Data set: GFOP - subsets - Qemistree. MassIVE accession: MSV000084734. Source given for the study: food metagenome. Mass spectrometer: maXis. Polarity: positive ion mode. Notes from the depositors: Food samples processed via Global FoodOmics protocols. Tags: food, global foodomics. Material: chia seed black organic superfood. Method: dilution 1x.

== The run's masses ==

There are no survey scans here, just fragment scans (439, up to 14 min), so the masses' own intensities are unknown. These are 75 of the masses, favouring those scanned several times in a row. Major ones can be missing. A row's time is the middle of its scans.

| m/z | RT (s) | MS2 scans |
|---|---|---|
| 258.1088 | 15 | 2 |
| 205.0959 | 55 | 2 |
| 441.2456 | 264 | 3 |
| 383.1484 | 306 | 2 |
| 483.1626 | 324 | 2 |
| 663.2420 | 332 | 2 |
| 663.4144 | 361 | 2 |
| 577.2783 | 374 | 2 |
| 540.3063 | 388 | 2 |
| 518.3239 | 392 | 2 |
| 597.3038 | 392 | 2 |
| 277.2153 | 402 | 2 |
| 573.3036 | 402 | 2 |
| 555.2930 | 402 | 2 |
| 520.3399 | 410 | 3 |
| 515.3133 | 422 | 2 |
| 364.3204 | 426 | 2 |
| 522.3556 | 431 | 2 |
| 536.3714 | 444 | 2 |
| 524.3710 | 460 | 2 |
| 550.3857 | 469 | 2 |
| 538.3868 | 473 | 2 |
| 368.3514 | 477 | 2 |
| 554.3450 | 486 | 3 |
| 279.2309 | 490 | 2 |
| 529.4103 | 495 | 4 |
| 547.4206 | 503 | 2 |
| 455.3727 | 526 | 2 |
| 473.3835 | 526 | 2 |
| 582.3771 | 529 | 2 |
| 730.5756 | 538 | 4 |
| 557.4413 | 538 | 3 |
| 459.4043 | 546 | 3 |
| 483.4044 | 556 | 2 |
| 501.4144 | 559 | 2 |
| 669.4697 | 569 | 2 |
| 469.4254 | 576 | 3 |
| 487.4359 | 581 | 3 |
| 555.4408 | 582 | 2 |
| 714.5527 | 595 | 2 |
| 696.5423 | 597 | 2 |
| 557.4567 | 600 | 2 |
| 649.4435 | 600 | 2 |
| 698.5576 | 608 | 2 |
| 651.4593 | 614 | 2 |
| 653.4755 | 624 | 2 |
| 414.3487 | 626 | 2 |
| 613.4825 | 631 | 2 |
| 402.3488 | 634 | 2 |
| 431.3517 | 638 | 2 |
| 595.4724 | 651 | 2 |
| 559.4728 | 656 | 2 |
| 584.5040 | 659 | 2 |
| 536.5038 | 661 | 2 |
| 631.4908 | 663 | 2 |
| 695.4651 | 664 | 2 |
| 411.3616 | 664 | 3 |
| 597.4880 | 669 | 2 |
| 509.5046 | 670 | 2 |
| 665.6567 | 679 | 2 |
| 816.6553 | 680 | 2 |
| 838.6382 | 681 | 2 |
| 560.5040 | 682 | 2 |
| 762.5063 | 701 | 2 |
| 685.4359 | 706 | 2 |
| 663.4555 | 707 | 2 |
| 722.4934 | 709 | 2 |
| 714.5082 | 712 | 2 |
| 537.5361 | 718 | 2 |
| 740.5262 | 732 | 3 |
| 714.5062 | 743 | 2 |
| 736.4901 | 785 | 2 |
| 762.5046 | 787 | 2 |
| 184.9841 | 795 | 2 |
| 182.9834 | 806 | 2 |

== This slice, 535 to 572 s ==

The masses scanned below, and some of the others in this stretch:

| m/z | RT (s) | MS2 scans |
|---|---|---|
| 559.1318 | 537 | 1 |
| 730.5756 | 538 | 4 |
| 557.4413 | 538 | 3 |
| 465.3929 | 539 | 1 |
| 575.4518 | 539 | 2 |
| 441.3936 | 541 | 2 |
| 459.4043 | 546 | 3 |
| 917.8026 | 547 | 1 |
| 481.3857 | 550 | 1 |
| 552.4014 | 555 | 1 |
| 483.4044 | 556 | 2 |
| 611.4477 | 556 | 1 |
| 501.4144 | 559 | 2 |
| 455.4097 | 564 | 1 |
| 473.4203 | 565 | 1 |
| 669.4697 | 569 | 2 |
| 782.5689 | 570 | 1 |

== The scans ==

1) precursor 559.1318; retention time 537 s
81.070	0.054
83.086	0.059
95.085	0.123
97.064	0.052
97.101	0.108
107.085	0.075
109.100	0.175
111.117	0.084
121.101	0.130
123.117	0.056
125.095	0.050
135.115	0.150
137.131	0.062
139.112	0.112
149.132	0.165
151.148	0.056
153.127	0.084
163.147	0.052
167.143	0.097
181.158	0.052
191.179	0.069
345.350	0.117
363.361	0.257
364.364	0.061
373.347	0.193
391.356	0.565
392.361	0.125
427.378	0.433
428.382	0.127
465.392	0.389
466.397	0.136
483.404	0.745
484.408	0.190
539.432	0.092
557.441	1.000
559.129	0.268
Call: By mass alone: 167.143 C11H19O+, 163.147 C12H19+, 151.148 C11H19+, 149.132 C11H17+, 139.112 C9H15O+, 123.117 C9H15+, 121.101 C9H13+, 111.117 C8H15+, 109.100 C8H13+, 107.085 C8H11+, 97.101 C7H13+, 95.085 C7H11+, 83.086 C6H11+, 81.070 C6H9+. No formula scored well. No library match.

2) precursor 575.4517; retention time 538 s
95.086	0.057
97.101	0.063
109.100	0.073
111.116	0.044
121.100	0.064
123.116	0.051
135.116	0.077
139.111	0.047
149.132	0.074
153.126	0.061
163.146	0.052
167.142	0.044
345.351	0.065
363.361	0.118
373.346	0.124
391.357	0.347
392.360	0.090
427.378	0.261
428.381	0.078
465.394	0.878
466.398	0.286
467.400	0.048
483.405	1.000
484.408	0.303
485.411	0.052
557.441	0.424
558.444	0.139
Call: Tentatively bis[(2S)-2,3-dihydroxypropyl] hexacosanedioate, O=C(CCCCCCCCCCCCCCCCCCCCCCCCC(=O)OCC(O)CO)OCC(O)CO or a related isomer (C32H62O8, [M+H]+). Class: Glycerolipids.
Fragment ions: 95.086: C7H11+; 97.101: C7H13+; 109.100: C8H13+; 111.116: C8H15+; 121.100: C9H13+; 123.116: C9H15+; 135.116: C10H15+; 139.111: C9H15O+; 149.132: C11H17+; 153.126: C10H17O+; 163.146: C12H19+; 167.142: C11H19O+; 363.361: C25H47O+; 427.378: C26H51O4+; 465.394: C29H53O4+; 483.405: C29H55O5+; 557.441: C32H61O7+

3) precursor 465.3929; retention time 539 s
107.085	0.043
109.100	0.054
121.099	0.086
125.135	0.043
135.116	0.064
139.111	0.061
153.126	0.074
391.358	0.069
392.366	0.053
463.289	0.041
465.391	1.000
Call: Tentative composition C29H53O4+.
Fragment ions: 107.085: C8H11+; 109.100: C8H13+; 135.116: C10H15+; 139.111: C9H15O+; 153.126: C10H17O+; 465.391: C29H53O4+ (precursor)

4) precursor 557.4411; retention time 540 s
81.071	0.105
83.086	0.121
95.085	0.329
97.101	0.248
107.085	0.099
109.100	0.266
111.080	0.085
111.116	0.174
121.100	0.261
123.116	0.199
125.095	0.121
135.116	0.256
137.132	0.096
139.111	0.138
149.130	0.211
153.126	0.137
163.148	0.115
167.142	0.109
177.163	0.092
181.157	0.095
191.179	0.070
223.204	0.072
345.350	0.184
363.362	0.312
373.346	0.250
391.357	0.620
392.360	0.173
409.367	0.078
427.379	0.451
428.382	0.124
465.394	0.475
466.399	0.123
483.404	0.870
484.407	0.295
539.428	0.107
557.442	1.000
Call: Comes out with scan 2, and together they fit one molecule, C32H62O8, as [M+H]+ there and [M+H-H2O]+ here. The ion is then C32H61O7+.
Fragment ions: 83.086: C6H11+; 95.085: C7H11+; 97.101: C7H13+; 107.085: C8H11+; 109.100: C8H13+; 111.080: C7H11O+; 111.116: C8H15+; 121.100: C9H13+; 123.116: C9H15+; 125.095: C8H13O+; 135.116: C10H15+; 137.132: C10H17+; 139.111: C9H15O+; 153.126: C10H17O+; 163.148: C12H19+; 167.142: C11H19O+; 177.163: C13H21+; 181.157: C12H21O+; 191.179: C14H23+; 223.204: C15H27O+; 345.350: C25H45+; 363.362: C25H47O+; 391.357: C26H47O2+; 409.367: C26H49O3+; 427.379: C26H51O4+; 465.394: C29H53O4+; 483.404: C29H55O5+; 539.428: C32H59O6+; 557.442: C32H61O7+ (precursor)

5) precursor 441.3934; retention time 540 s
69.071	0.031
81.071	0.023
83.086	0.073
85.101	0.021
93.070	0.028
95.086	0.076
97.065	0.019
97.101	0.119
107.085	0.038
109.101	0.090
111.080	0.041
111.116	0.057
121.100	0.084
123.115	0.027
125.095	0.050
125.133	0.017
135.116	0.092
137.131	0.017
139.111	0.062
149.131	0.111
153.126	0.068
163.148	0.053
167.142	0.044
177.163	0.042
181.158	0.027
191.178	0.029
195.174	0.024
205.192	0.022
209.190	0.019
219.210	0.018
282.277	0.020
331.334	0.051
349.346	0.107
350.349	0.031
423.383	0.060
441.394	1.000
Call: A weak lead: MG 24:1, C27H52O4, [M+H]+.
Fragment ions: 83.086: C6H11+; 85.101: C6H13+; 93.070: C7H9+; 95.086: C7H11+; 97.065: C6H9O+; 97.101: C7H13+; 107.085: C8H11+; 109.101: C8H13+; 111.080: C7H11O+; 111.116: C8H15+; 121.100: C9H13+; 123.115: C9H15+; 125.095: C8H13O+; 125.133: C9H17+; 135.116: C10H15+; 137.131: C10H17+; 139.111: C9H15O+; 149.131: C11H17+; 153.126: C10H17O+; 163.148: C12H19+; 167.142: C11H19O+; 177.163: C13H21+; 181.158: C12H21O+; 191.178: C14H23+; 195.174: C13H23O+; 209.190: C14H25O+; 219.210: C16H27+; 331.334: C24H43+; 349.346: C24H45O+; 423.383: C27H51O3+; 441.394: C27H53O4+ (precursor)

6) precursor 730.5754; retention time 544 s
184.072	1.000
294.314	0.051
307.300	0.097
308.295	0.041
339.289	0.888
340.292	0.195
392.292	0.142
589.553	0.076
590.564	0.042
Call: Ion formula C41H81NO7P+; adduct and structure open. Class: Glycerophospholipids.
Fragment ions: 184.072: C5H15NO4P+; 294.314: C20H40N+; 307.300: C21H39O+; 308.295: C20H38NO+; 339.289: C21H39O3+; 589.553: C39H73O3+; 590.564: C35H77NO3P+

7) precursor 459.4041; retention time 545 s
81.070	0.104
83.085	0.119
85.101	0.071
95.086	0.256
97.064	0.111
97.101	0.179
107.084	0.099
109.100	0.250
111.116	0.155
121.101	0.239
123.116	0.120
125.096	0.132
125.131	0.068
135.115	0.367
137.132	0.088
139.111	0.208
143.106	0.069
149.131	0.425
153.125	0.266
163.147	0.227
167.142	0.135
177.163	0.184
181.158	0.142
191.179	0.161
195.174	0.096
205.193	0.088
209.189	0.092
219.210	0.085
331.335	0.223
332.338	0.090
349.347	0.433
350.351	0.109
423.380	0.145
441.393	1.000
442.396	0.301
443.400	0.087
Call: A weak lead: MG 24:0;O, C27H54O5, [M+H]+.
Fragment ions: 81.070: C6H9+; 83.085: C6H11+; 85.101: C6H13+; 95.086: C7H11+; 97.064: C6H9O+; 97.101: C7H13+; 109.100: C8H13+; 111.116: C8H15+; 121.101: C9H13+; 123.116: C9H15+; 125.096: C8H13O+; 125.131: C9H17+; 135.115: C10H15+; 137.132: C10H17+; 139.111: C9H15O+; 143.106: C8H15O2+; 149.131: C11H17+; 163.147: C12H19+; 167.142: C11H19O+; 177.163: C13H21+; 181.158: C12H21O+; 191.179: C14H23+; 195.174: C13H23O+; 205.193: C15H25+; 209.189: C14H25O+; 219.210: C16H27+; 331.335: C24H43+; 349.347: C24H45O+; 423.380: C27H51O3+; 441.393: C27H53O4+

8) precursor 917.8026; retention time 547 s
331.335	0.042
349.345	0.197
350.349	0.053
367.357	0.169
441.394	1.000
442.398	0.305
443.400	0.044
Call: Appears at about the same time as scan 7, and the two masses fit one molecule, C27H54O5, as [M+H]+ there and [2M+H]+ here. The ion is then C54H109O10+.
Fragment ions: 331.335: C24H43+; 349.345: C24H45O+; 367.357: C24H47O2+; 441.394: C27H53O4+

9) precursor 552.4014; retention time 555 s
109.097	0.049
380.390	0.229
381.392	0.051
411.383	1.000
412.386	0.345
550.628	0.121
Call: LPE 23:0, C28H58NO7P, [M+H]+; lysophosphatidylethanolamine by its class-specific fragments. Branching and the place of the chain on the backbone are not determined.
Fragment ions: 411.383: C26H51O3+

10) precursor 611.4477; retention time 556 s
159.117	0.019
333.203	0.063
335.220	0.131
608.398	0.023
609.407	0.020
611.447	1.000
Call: By mass alone: 159.117 C12H15+. Tentative formulas, best first: C30H63N2O10+ 0.09. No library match.

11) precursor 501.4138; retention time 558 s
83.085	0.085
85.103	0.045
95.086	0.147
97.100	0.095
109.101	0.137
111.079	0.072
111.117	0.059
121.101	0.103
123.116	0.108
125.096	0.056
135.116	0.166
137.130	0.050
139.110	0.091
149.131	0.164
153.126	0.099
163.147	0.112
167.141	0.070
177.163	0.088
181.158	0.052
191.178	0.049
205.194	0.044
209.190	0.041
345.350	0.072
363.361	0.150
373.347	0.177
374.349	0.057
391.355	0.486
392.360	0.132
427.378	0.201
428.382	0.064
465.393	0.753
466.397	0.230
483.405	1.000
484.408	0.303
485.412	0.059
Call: A weak lead: MG 26:1;O2, C29H56O6, [M+H]+.
Fragment ions: 83.085: C6H11+; 95.086: C7H11+; 97.100: C7H13+; 109.101: C8H13+; 111.079: C7H11O+; 111.117: C8H15+; 121.101: C9H13+; 123.116: C9H15+; 125.096: C8H13O+; 135.116: C10H15+; 149.131: C11H17+; 153.126: C10H17O+; 163.147: C12H19+; 167.141: C11H19O+; 177.163: C13H21+; 181.158: C12H21O+; 191.178: C14H23+; 205.194: C15H25+; 209.190: C14H25O+; 363.361: C25H47O+; 373.347: C26H45O+; 391.355: C26H47O2+; 427.378: C26H51O4+; 465.393: C29H53O4+; 483.405: C29H55O5+

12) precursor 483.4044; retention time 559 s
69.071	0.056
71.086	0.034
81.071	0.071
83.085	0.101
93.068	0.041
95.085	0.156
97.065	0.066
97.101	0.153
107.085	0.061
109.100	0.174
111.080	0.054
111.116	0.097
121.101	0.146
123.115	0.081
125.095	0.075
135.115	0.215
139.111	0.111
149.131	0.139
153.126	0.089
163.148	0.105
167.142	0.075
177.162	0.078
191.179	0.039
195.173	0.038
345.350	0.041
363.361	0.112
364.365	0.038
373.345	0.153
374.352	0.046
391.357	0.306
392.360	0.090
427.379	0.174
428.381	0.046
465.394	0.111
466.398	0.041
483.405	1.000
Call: Elutes with scan 11, and the two masses fit one molecule, C29H56O6, as [M+H]+ there and [M+H-H2O]+ here. So this ion is probably C29H55O5+.
Fragment ions: 69.071: C5H9+; 71.086: C5H11+; 83.085: C6H11+; 95.085: C7H11+; 97.065: C6H9O+; 97.101: C7H13+; 107.085: C8H11+; 109.100: C8H13+; 111.080: C7H11O+; 111.116: C8H15+; 121.101: C9H13+; 125.095: C8H13O+; 135.115: C10H15+; 139.111: C9H15O+; 149.131: C11H17+; 153.126: C10H17O+; 163.148: C12H19+; 167.142: C11H19O+; 177.162: C13H21+; 191.179: C14H23+; 195.173: C13H23O+; 345.350: C25H45+; 363.361: C25H47O+; 373.345: C26H45O+; 374.352: C26H46O+•; 391.357: C26H47O2+; 465.394: C29H53O4+; 483.405: C29H55O5+ (precursor)

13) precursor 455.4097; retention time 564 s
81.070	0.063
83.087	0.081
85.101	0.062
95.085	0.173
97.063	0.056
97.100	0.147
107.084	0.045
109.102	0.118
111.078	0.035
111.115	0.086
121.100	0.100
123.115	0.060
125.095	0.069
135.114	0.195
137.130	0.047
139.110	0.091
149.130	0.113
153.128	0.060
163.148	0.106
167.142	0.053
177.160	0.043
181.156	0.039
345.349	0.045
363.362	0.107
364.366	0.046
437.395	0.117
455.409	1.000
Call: Tentative composition C28H55O4+.
Fragment ions: 81.070: C6H9+; 85.101: C6H13+; 95.085: C7H11+; 97.100: C7H13+; 107.084: C8H11+; 109.102: C8H13+; 111.115: C8H15+; 121.100: C9H13+; 125.095: C8H13O+; 139.110: C9H15O+; 153.128: C10H17O+; 163.148: C12H19+; 167.142: C11H19O+; 345.349: C25H45+; 363.362: C25H47O+; 437.395: C28H53O3+; 455.409: C28H55O4+ (precursor)

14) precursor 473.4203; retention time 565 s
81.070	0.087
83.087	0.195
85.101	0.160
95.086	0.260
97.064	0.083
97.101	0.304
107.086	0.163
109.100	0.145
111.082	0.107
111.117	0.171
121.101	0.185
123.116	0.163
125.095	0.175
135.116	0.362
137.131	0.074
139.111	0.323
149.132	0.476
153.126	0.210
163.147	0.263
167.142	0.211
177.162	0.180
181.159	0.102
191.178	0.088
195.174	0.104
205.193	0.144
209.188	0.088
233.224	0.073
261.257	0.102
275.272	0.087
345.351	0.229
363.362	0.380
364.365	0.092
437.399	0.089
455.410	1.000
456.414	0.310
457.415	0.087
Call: A weak lead: MG 25:0;O, C28H56O5, [M+H]+.
Fragment ions: 81.070: C6H9+; 85.101: C6H13+; 95.086: C7H11+; 97.064: C6H9O+; 97.101: C7H13+; 109.100: C8H13+; 111.117: C8H15+; 121.101: C9H13+; 123.116: C9H15+; 125.095: C8H13O+; 135.116: C10H15+; 139.111: C9H15O+; 149.132: C11H17+; 153.126: C10H17O+; 163.147: C12H19+; 167.142: C11H19O+; 177.162: C13H21+; 191.178: C14H23+; 195.174: C13H23O+; 205.193: C15H25+; 209.188: C14H25O+; 233.224: C17H29+; 345.351: C25H45+; 363.362: C25H47O+; 437.399: C28H53O3+; 455.410: C28H55O4+

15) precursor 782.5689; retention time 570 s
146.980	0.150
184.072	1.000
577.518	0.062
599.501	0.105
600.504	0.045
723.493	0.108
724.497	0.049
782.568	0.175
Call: Ion formula C42H82NNaO8P+; adduct and structure open.
Fragment ions: 146.980: C2H5NaO4P+; 577.518: C37H69O4+; 723.493: C39H73NaO8P+; 782.568: C42H82NNaO8P+ (precursor)

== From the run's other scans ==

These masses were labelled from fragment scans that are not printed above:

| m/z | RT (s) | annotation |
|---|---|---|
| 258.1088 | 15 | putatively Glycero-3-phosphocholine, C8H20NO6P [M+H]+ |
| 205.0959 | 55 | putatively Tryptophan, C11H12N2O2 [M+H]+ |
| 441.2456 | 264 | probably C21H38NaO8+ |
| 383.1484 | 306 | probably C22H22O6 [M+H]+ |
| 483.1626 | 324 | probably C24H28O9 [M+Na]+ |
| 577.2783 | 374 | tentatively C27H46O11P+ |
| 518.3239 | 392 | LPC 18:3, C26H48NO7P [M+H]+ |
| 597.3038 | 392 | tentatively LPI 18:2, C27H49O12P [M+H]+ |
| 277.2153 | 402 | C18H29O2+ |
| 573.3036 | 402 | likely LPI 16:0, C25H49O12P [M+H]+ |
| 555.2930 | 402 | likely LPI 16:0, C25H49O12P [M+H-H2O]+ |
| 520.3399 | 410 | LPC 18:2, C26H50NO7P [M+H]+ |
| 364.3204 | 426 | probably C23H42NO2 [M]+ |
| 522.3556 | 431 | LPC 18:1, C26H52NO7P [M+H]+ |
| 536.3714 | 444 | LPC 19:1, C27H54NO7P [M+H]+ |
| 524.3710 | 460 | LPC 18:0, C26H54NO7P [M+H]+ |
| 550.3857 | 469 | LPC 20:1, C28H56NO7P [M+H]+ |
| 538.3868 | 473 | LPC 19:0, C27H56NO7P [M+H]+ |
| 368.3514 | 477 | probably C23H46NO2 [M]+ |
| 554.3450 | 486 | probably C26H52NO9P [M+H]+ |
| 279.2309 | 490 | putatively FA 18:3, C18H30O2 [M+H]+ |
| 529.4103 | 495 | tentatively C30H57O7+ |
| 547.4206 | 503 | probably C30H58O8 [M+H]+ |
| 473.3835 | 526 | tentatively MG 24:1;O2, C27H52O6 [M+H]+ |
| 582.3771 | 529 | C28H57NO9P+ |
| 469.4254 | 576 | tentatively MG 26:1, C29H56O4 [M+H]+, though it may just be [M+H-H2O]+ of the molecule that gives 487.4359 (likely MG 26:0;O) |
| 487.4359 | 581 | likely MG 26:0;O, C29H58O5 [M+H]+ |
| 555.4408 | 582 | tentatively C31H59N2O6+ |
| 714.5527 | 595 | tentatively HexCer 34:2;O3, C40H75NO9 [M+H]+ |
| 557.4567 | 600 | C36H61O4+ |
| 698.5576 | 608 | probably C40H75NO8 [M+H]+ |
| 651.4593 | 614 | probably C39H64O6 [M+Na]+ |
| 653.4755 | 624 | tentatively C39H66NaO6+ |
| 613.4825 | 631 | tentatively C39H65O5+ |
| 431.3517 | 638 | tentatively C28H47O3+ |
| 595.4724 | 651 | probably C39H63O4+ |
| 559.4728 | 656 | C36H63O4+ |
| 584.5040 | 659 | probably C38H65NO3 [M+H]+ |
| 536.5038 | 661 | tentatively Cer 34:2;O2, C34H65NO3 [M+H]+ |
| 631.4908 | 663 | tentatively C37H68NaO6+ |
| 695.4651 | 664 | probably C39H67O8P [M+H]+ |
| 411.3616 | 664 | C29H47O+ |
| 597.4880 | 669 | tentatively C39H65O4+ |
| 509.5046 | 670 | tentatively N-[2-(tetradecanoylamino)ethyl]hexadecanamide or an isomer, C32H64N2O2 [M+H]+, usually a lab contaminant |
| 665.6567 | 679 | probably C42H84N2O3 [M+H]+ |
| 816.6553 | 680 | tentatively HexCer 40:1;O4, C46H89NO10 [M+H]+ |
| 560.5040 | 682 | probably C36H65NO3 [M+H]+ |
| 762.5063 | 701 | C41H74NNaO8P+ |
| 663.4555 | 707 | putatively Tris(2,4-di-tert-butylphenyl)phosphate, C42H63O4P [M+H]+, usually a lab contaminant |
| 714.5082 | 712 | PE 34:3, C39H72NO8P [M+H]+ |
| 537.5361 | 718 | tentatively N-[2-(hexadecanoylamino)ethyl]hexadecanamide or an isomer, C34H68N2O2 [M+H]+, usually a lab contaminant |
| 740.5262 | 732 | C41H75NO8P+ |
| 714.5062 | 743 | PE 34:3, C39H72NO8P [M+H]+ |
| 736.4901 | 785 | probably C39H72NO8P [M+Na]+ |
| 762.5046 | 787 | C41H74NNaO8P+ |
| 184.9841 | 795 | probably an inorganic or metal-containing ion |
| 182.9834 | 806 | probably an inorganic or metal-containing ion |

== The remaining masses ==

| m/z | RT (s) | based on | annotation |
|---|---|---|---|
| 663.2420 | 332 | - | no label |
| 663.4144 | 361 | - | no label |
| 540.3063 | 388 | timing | probably [M+Na]+ of the molecule that gives 518.3239 (LPC 18:3) |
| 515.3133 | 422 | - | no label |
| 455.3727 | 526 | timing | probably [M+H-H2O]+ of the molecule that gives 473.3835 (tentatively MG 24:1;O2) |
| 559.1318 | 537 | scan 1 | no label |
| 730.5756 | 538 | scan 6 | C41H81NO7P+ |
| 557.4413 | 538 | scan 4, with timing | probably [M+H-H2O]+ of the molecule that gives 575.4518 (C32H62O8) |
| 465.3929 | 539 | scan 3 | tentatively C29H53O4+ |
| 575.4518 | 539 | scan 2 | tentatively bis[(2S)-2,3-dihydroxypropyl] hexacosanedioate or an isomer, C32H62O8 [M+H]+ |
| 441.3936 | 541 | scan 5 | tentatively MG 24:1, C27H52O4 [M+H]+ |
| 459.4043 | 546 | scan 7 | tentatively MG 24:0;O, C27H54O5 [M+H]+ |
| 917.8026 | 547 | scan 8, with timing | probably [2M+H]+ of the molecule that gives 459.4043 (tentatively MG 24:0;O) |
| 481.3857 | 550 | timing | probably [M+Na]+ of the molecule that gives 459.4043 (tentatively MG 24:0;O) |
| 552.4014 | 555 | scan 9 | LPE 23:0, C28H58NO7P [M+H]+ |
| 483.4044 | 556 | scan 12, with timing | probably [M+H-H2O]+ of the molecule that gives 501.4144 (tentatively MG 26:1;O2) |
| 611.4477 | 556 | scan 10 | no label |
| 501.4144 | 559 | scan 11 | tentatively MG 26:1;O2, C29H56O6 [M+H]+ |
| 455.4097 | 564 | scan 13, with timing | probably [M+H-H2O]+ of the molecule that gives 473.4203 (tentatively MG 25:0;O) |
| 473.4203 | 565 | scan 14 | tentatively MG 25:0;O, C28H56O5 [M+H]+ |
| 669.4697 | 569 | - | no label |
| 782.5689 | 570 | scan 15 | C42H82NNaO8P+ |
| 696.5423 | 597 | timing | probably [M+H-H2O]+ of the molecule that gives 714.5527 (tentatively HexCer 34:2;O3) |
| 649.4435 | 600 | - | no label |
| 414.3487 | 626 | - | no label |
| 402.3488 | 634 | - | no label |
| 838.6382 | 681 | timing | probably [M+Na]+ of the molecule that gives 816.6553 (tentatively HexCer 40:1;O4) |
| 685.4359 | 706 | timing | probably [M+Na]+ of the molecule that gives 663.4555 (putatively Tris(2,4-di-tert-butylphenyl)phosphate), usually a lab contaminant |
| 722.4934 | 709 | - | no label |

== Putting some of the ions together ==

- At 392 s, 2 masses probably come from one molecule, LPC 18:3 (C26H48NO7P): 518.3239 [M+H]+ and 540.3063 [M+Na]+.
- At 526 s, 2 masses probably come from one molecule, tentatively MG 24:1;O2 (C27H52O6): 473.3835 [M+H]+ and 455.3727 [M+H-H2O]+.
- At 539 s, 2 masses probably come from one molecule, tentatively bis[(2S)-2,3-dihydroxypropyl] hexacosanedioate or an isomer (C32H62O8): 575.4518 [M+H]+ and 557.4413 [M+H-H2O]+.
- At 546 s, 3 masses probably come from one molecule, tentatively MG 24:0;O (C27H54O5): 459.4043 [M+H]+, 481.3857 [M+Na]+ and 917.8026 [2M+H]+.
- At 559 s, 2 masses probably come from one molecule, tentatively MG 26:1;O2 (C29H56O6): 501.4144 [M+H]+ and 483.4044 [M+H-H2O]+.
- At 565 s, 2 masses probably come from one molecule, tentatively MG 25:0;O (C28H56O5): 473.4203 [M+H]+ and 455.4097 [M+H-H2O]+.
- At 595 s, 2 masses probably come from one molecule, tentatively HexCer 34:2;O3 (C40H75NO9): 714.5527 [M+H]+ and 696.5423 [M+H-H2O]+.
- At 680 s, 2 masses probably come from one molecule, tentatively HexCer 40:1;O4 (C46H89NO10): 816.6553 [M+H]+ and 838.6382 [M+Na]+.
- At 707 s, 2 masses probably come from one molecule, putatively Tris(2,4-di-tert-butylphenyl)phosphate (C42H63O4P), usually a lab contaminant: 663.4555 [M+H]+ and 685.4359 [M+Na]+.